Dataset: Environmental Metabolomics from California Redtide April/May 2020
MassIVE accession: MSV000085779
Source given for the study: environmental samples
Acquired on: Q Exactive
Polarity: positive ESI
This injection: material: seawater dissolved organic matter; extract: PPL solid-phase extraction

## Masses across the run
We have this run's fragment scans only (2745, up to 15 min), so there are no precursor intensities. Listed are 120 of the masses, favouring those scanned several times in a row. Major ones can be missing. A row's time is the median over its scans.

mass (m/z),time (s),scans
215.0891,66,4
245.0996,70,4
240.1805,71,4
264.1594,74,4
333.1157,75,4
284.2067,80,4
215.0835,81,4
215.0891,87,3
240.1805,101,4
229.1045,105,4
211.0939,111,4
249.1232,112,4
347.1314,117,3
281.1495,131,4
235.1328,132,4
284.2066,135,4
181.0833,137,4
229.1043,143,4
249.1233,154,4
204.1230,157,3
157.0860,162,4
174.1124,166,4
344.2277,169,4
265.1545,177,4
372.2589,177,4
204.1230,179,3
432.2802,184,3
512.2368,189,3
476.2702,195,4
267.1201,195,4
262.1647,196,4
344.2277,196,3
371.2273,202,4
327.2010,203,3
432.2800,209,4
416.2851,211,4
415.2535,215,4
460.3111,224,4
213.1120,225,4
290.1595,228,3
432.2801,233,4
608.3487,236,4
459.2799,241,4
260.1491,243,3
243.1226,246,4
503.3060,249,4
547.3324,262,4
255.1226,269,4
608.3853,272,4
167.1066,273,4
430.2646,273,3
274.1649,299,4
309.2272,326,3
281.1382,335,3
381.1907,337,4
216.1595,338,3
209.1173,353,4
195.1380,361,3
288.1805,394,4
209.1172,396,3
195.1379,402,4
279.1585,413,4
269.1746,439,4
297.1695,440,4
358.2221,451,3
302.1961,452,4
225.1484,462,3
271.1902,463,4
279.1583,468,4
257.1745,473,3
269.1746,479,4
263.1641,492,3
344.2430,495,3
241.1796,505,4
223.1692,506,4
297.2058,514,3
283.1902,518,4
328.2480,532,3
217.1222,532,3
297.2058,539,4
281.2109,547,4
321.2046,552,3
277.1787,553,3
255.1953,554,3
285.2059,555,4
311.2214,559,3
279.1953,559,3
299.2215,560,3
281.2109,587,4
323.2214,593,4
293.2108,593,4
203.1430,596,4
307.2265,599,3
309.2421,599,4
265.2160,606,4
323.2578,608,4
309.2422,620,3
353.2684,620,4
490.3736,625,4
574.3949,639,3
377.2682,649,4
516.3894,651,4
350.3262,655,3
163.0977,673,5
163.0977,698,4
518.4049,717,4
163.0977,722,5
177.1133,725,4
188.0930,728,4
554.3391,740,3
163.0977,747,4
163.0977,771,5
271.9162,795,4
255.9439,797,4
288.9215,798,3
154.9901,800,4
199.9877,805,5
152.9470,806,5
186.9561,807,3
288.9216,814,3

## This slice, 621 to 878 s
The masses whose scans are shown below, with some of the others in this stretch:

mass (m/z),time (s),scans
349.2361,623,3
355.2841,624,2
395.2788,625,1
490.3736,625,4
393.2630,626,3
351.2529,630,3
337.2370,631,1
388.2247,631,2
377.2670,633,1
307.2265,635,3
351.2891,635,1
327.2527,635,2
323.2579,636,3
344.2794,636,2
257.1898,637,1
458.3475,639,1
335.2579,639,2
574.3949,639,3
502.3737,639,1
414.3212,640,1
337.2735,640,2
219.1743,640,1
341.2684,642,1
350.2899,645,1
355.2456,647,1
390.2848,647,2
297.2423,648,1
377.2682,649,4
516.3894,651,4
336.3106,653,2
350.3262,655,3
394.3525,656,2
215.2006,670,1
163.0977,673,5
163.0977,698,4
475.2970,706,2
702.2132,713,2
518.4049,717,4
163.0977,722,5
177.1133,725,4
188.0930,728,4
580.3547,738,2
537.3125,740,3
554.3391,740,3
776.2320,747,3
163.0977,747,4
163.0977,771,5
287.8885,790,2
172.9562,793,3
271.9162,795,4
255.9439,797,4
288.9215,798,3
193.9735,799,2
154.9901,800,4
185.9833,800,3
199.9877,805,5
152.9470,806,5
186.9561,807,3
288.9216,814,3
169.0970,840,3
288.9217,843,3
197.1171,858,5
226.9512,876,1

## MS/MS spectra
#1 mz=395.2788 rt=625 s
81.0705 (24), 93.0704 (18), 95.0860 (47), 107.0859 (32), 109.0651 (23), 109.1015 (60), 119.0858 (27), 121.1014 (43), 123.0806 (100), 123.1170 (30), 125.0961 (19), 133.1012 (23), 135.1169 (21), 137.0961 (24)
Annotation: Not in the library, but it fragments like MG 18:3 offset by +42.0106 = +C2H2O. So [M+H]+ of C23H38O5. Treat the relationship as a lead only.
Peaks: 135.1169 C10H15+; 125.0961 C8H13O+; 123.1170 C9H15+; 119.0858 C9H11+; 109.1015 C8H13+; 109.0651 C7H9O+; 107.0859 C8H11+; 95.0860 C7H11+; 93.0704 C7H9+; 81.0705 C6H9+

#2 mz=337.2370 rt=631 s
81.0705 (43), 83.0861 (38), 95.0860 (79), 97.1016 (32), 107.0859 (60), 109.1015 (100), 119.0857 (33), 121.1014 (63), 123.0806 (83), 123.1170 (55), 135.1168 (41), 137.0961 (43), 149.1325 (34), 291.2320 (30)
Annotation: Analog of FA 18:3;O; mass difference +42.0106, +C2H2O. Formula C20H32O4, [M+H]+. The link is tentative.
Peaks: 149.1325 C11H17+; 135.1168 C10H15+; 123.1170 C9H15+; 119.0857 C9H11+; 109.1015 C8H13+; 107.0859 C8H11+; 97.1016 C7H13+; 95.0860 C7H11+; 83.0861 C6H11+; 81.0705 C6H9+

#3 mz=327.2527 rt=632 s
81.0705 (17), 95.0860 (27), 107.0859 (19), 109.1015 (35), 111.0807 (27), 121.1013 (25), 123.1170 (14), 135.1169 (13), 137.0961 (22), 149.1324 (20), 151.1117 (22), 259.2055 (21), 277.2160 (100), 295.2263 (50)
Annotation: Likely formula C19H34O4 ([M+H]+, ion C19H35O4+). Confidence 0.94.
Chance of each structure for C19H34O4 [M+H]+: methyl 9,12-dioxooctadecanoate, CCCCCCC(=O)CCC(=O)CCCCCCCC(=O)OC 22%; methyl 8,11-dioxooctadecanoate, CCCCCCCC(=O)CCC(=O)CCCCCCC(=O)OC 3%; none of these 75%
Peaks: 277.2160 C18H29O2+; 259.2055 C18H27O+; 151.1117 C10H15O+; 149.1324 C11H17+; 135.1169 C10H15+; 123.1170 C9H15+; 111.0807 C7H11O+; 109.1015 C8H13+; 107.0859 C8H11+; 95.0860 C7H11+; 81.0705 C6H9+

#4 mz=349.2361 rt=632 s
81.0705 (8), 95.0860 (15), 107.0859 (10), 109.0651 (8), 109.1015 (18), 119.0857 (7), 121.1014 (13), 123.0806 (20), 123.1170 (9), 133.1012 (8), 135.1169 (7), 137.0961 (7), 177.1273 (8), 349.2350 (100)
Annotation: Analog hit: FA 18:3;O2 | [M+H-H2O]+ | delta +56.0262 | +C3H4O. Ion formula C21H33O4+. Treat the relationship as a lead only.
Peaks: 349.2350 precursor; 177.1273 C12H17O+; 135.1169 C10H15+; 123.1170 C9H15+; 119.0857 C9H11+; 109.1015 C8H13+; 109.0651 C7H9O+; 107.0859 C8H11+; 95.0860 C7H11+; 81.0705 C6H9+

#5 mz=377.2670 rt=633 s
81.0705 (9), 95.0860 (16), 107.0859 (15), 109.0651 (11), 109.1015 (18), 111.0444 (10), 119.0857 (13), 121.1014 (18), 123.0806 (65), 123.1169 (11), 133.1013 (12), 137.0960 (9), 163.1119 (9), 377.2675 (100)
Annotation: Tentative composition C23H37O4+. Confidence 0.76.
Peaks: 377.2675 precursor; 163.1119 C11H15O+; 123.1169 C9H15+; 119.0857 C9H11+; 111.0444 C6H7O2+; 109.1015 C8H13+; 109.0651 C7H9O+; 107.0859 C8H11+; 95.0860 C7H11+; 81.0705 C6H9+

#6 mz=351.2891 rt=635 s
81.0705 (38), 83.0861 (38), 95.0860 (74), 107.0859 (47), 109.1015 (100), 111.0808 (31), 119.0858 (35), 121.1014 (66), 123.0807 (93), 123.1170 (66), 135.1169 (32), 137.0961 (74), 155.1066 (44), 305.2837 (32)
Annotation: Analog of FA 20:3; mass difference +44.0262, +C2H4O. Formula C22H38O3, [M+H]+. Treat the relationship as a lead only.
Peaks: 155.1066 C9H15O2+; 135.1169 C10H15+; 123.1170 C9H15+; 119.0858 C9H11+; 111.0808 C7H11O+; 109.1015 C8H13+; 107.0859 C8H11+; 95.0860 C7H11+; 83.0861 C6H11+; 81.0705 C6H9+

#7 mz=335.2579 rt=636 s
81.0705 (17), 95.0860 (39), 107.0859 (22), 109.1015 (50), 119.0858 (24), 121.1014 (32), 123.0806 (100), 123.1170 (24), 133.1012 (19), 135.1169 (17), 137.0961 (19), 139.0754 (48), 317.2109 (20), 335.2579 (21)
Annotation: Level 3: related to FA 18:3 methyl ester, with +C2H2O (+42.0106 Da). Likely C21H34O3, observed as [M+H]+. The formula is firmer than the structure.
Peaks: 335.2579 precursor; 139.0754 C8H11O2+; 135.1169 C10H15+; 123.1170 C9H15+; 119.0858 C9H11+; 109.1015 C8H13+; 107.0859 C8H11+; 95.0860 C7H11+; 81.0705 C6H9+

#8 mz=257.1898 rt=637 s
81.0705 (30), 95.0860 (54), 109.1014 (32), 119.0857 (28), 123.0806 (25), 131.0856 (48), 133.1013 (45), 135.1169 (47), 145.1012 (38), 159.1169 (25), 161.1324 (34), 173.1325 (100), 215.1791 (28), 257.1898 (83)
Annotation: Composition C18H25O+; not identified further. Confidence 1.00.
Peaks: 257.1898 precursor; 215.1791 C16H23+ loss of C2H2O; 173.1325 C13H17+ loss of C5H8O; 161.1324 C12H17+ loss of C6H8O; 159.1169 C12H15+ loss of C6H10O; 145.1012 C11H13+; 135.1169 C10H15+; 131.0856 C10H11+; 119.0857 C9H11+; 109.1014 C8H13+; 95.0860 C7H11+; 81.0705 C6H9+

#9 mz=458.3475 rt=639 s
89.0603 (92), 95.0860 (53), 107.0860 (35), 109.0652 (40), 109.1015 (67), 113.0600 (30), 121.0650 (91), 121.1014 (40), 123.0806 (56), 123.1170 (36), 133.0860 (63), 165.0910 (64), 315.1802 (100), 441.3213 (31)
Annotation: Tentative composition C25H48NO6+. Confidence 0.82.
Peaks: 441.3213 C25H45O6+ loss of NH3; 315.1802 C16H27O6+; 165.0910 C10H13O2+; 123.1170 C9H15+; 121.0650 C8H9O+; 113.0600 C6H9O2+; 109.1015 C8H13+; 109.0652 C7H9O+; 107.0860 C8H11+; 95.0860 C7H11+

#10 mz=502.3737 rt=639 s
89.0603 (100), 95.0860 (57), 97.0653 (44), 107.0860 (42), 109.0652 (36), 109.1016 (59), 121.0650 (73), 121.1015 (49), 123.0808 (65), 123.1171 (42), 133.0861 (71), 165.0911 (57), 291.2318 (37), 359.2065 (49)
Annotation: Tentative composition C27H52NO7+. Confidence 0.60.
Peaks: 359.2065 C18H31O7+; 165.0911 C10H13O2+; 123.1171 C9H15+; 121.0650 C8H9O+; 109.1016 C8H13+; 109.0652 C7H9O+; 107.0860 C8H11+; 97.0653 C6H9O+; 95.0860 C7H11+

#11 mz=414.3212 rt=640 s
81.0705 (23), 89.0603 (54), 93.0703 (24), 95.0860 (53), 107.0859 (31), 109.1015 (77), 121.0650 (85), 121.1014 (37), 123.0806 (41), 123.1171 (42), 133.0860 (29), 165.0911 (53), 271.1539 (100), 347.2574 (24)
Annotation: Composition C23H44NO5+; not identified further. Confidence 0.98.
Peaks: 271.1539 C14H23O5+; 165.0911 C10H13O2+; 123.1171 C9H15+; 121.0650 C8H9O+; 109.1015 C8H13+; 107.0859 C8H11+; 95.0860 C7H11+; 93.0703 C7H9+; 81.0705 C6H9+

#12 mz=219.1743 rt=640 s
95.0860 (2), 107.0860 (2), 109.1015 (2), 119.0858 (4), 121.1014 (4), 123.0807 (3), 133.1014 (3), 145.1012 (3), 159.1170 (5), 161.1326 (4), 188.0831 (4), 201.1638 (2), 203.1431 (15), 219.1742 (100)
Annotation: Composition C15H23O+; not identified further. Confidence 1.00.
Peaks: 219.1742 precursor; 203.1431 C14H19O+ loss of CH4; 201.1638 C15H21+ loss of H2O; 161.1326 C12H17+ loss of C3H6O; 159.1170 C12H15+ loss of C3H8O; 145.1012 C11H13+ loss of C4H10O; 119.0858 C9H11+; 109.1015 C8H13+; 107.0860 C8H11+; 95.0860 C7H11+

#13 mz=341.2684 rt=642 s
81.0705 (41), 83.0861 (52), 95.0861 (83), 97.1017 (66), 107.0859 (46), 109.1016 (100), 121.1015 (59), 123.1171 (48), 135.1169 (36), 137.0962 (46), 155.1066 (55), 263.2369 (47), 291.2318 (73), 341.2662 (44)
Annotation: Level 3: related to FA 18:2 ethyl ester, with +O2 (+31.9898 Da). Ion C20H37O4+, neutral C20H36O4. The formula is firmer than the structure.
Peaks: 341.2662 precursor; 263.2369 C18H31O+ loss of C2H6O3; 155.1066 C9H15O2+; 135.1169 C10H15+; 123.1171 C9H15+; 109.1016 C8H13+; 107.0859 C8H11+; 97.1017 C7H13+; 95.0861 C7H11+; 83.0861 C6H11+; 81.0705 C6H9+

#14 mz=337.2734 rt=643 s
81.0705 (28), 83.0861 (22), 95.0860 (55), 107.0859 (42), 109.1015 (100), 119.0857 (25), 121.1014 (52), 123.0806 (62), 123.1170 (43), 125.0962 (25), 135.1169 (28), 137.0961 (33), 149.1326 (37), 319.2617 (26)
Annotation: Composition C21H37O3+; not identified further. Confidence 0.98.
Peaks: 149.1326 C11H17+; 135.1169 C10H15+; 125.0962 C8H13O+; 123.1170 C9H15+; 119.0857 C9H11+; 109.1015 C8H13+; 107.0859 C8H11+; 95.0860 C7H11+; 83.0861 C6H11+; 81.0705 C6H9+

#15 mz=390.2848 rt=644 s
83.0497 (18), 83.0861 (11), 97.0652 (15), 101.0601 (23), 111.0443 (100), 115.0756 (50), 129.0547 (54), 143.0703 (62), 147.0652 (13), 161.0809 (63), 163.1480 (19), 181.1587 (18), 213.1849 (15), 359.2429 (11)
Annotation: Likely formula C20H36O6 ([M+NH4]+, ion C20H40NO6+). Confidence 0.99.
Peaks: 359.2429 C19H35O6+ loss of CH5N; 213.1849 C13H25O2+; 181.1587 C12H21O+; 163.1480 C12H19+; 161.0809 C7H13O4+; 147.0652 C6H11O4+; 143.0703 C7H11O3+; 129.0547 C6H9O3+; 115.0756 C6H11O2+; 111.0443 C6H7O2+; 101.0601 C5H9O2+; 97.0652 C6H9O+; 83.0861 C6H11+; 83.0497 C5H7O+

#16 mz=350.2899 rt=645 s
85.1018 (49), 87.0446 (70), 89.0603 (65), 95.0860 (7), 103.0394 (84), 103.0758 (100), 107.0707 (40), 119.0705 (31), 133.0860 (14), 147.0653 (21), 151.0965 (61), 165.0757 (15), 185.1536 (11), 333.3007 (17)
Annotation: Likely formula C18H36O5 ([M+NH4]+, ion C18H40NO5+). Confidence 0.98.
Peaks: 185.1536 C11H21O2+; 165.0757 C6H13O5+; 151.0965 C6H15O4+; 147.0653 C6H11O4+; 119.0705 C5H11O3+; 107.0707 C4H11O3+; 103.0758 C5H11O2+; 103.0394 C4H7O3+; 95.0860 C7H11+; 87.0446 C4H7O2+; 85.1018 C6H13+

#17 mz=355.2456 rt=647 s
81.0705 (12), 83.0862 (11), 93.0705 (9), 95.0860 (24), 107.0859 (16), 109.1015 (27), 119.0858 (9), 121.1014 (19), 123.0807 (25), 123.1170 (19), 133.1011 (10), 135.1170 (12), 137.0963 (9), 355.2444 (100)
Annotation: Elutes with scan 16, and the two masses fit one molecule, C18H36O5, as [M+NH4]+ there and [M+Na]+ here. That would make the ion C18H36NaO5+.
Peaks: 355.2444 precursor; 135.1170 C10H15+; 123.1170 C9H15+; 119.0858 C9H11+; 109.1015 C8H13+; 107.0859 C8H11+; 95.0860 C7H11+; 93.0705 C7H9+; 83.0862 C6H11+; 81.0705 C6H9+

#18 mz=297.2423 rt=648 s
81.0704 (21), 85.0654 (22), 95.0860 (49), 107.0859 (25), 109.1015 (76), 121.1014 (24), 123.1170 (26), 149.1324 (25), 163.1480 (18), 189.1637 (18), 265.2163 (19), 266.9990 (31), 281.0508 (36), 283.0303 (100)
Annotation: Composition C18H33O3+; not identified further. A better scan would help confirm this. Confidence 0.98.
Peaks: 265.2163 C17H29O2+ loss of CH4O; 163.1480 C12H19+; 149.1324 C11H17+; 123.1170 C9H15+; 109.1015 C8H13+; 107.0859 C8H11+; 95.0860 C7H11+; 85.0654 C5H9O+; 81.0704 C6H9+

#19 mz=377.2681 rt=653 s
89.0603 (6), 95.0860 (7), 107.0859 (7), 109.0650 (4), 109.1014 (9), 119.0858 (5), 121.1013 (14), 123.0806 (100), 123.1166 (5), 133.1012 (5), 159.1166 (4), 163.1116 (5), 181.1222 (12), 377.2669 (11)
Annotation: Tentative composition C23H37O4+. Confidence 0.76.
Peaks: 377.2669 precursor; 181.1222 C11H17O2+; 163.1116 C11H15O+; 159.1166 C12H15+; 123.1166 C9H15+; 119.0858 C9H11+; 109.1014 C8H13+; 109.0650 C7H9O+; 107.0859 C8H11+; 95.0860 C7H11+

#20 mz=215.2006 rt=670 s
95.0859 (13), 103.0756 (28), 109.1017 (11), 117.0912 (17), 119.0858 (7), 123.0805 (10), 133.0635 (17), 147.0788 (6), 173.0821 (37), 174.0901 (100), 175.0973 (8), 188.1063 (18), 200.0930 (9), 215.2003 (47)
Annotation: Likely formula C13H26O2 ([M+H]+, ion C13H27O2+). Much of the strong signal is not assigned to this ion.

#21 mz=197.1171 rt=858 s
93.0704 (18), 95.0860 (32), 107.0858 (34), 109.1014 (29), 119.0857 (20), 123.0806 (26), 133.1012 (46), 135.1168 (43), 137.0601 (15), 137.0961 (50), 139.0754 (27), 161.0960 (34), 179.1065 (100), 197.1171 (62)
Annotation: [M+H]+ of C11H16O3; best candidate, uncertain: Loliolide, CC1(C)CC(O)CC2(C)OC(=O)C=C12. Confidence 0.52.
Chance of each structure for C11H16O3 [M+H]+: Loliolide, CC1(C)CC(O)CC2(C)OC(=O)C=C12 52%; none of these 48%
Peaks: 197.1171 precursor; 179.1065 C11H15O2+ loss of H2O; 161.0960 C11H13O+ loss of 2 H2O; 139.0754 C8H11O2+ loss of C3H6O; 137.0601 C8H9O2+ loss of C3H8O; 135.1168 C10H15+ loss of CH2O3; 119.0857 C9H11+ loss of C2H6O3; 109.1014 C8H13+ loss of C3H4O3; 107.0858 C8H11+ loss of C3H6O3; 95.0860 C7H11+; 93.0704 C7H9+

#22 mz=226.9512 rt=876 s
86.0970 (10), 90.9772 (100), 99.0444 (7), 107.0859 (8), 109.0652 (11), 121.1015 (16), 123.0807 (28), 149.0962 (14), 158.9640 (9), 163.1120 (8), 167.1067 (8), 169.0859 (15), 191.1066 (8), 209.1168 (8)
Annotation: No confident formula. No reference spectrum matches.

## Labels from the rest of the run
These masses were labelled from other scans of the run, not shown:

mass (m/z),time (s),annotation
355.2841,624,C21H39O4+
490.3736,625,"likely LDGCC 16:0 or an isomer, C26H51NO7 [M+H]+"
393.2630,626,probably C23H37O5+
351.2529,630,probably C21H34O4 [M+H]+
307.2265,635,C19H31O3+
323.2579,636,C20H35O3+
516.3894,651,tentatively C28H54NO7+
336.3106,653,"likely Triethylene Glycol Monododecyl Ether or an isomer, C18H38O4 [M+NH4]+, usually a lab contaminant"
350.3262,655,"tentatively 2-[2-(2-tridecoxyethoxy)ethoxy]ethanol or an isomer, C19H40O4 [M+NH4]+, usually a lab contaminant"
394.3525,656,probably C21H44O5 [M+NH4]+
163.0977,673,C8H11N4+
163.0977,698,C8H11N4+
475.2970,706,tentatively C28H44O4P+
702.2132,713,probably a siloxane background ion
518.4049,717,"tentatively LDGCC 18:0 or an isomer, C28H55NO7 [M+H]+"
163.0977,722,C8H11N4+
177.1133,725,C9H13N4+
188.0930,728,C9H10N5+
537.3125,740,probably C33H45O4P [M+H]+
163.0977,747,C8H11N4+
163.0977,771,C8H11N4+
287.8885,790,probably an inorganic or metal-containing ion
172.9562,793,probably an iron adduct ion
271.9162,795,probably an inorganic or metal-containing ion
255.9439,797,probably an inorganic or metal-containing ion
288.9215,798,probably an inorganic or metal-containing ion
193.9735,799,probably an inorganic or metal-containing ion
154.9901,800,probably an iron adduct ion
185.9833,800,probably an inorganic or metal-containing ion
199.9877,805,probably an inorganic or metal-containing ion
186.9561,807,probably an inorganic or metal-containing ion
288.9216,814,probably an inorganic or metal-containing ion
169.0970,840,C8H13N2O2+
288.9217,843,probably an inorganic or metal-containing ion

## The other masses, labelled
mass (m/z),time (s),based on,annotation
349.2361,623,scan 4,C21H33O4+
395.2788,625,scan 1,probably C23H38O5 [M+H]+
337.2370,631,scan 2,probably C20H32O4 [M+H]+
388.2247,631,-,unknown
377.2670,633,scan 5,tentatively C23H37O4+
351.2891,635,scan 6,probably C22H38O3 [M+H]+
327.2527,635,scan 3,probably C19H34O4 [M+H]+
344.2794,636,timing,probably [M+NH4]+ of the molecule that gives 327.2527 (C19H34O4)
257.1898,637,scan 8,C18H25O+
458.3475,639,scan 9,tentatively C25H48NO6+
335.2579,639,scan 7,probably C21H34O3 [M+H]+
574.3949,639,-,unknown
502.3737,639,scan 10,tentatively C27H52NO7+
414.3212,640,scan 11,C23H44NO5+
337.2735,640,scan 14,C21H37O3+
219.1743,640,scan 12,C15H23O+
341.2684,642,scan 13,C20H37O4+
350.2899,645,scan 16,probably C18H36O5 [M+NH4]+
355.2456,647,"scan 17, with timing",probably [M+Na]+ of the molecule that gives 350.2899 (C18H36O5)
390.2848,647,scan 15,probably C20H36O6 [M+NH4]+
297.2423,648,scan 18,probably C18H33O3+
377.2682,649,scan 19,tentatively C23H37O4+
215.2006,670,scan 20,probably C13H26O2 [M+H]+ (the spectrum may be mixed)
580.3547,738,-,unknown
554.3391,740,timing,probably [M+NH4]+ of the molecule that gives 537.3125 (C33H45O4P)
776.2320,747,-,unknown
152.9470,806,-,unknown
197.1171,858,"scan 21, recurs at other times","tentatively Loliolide, C11H16O3 [M+H]+ (perhaps background, or a peak's tail)"
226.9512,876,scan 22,unknown

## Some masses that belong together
- At 635 s, 2 masses probably come from one molecule, C19H34O4: 327.2527 [M+H]+ and 344.2794 [M+NH4]+.
- At 645 s, 2 masses probably come from one molecule, C18H36O5: 350.2899 [M+NH4]+ and 355.2456 [M+Na]+.
- At 740 s, 2 masses probably come from one molecule, C33H45O4P: 537.3125 [M+H]+ and 554.3391 [M+NH4]+.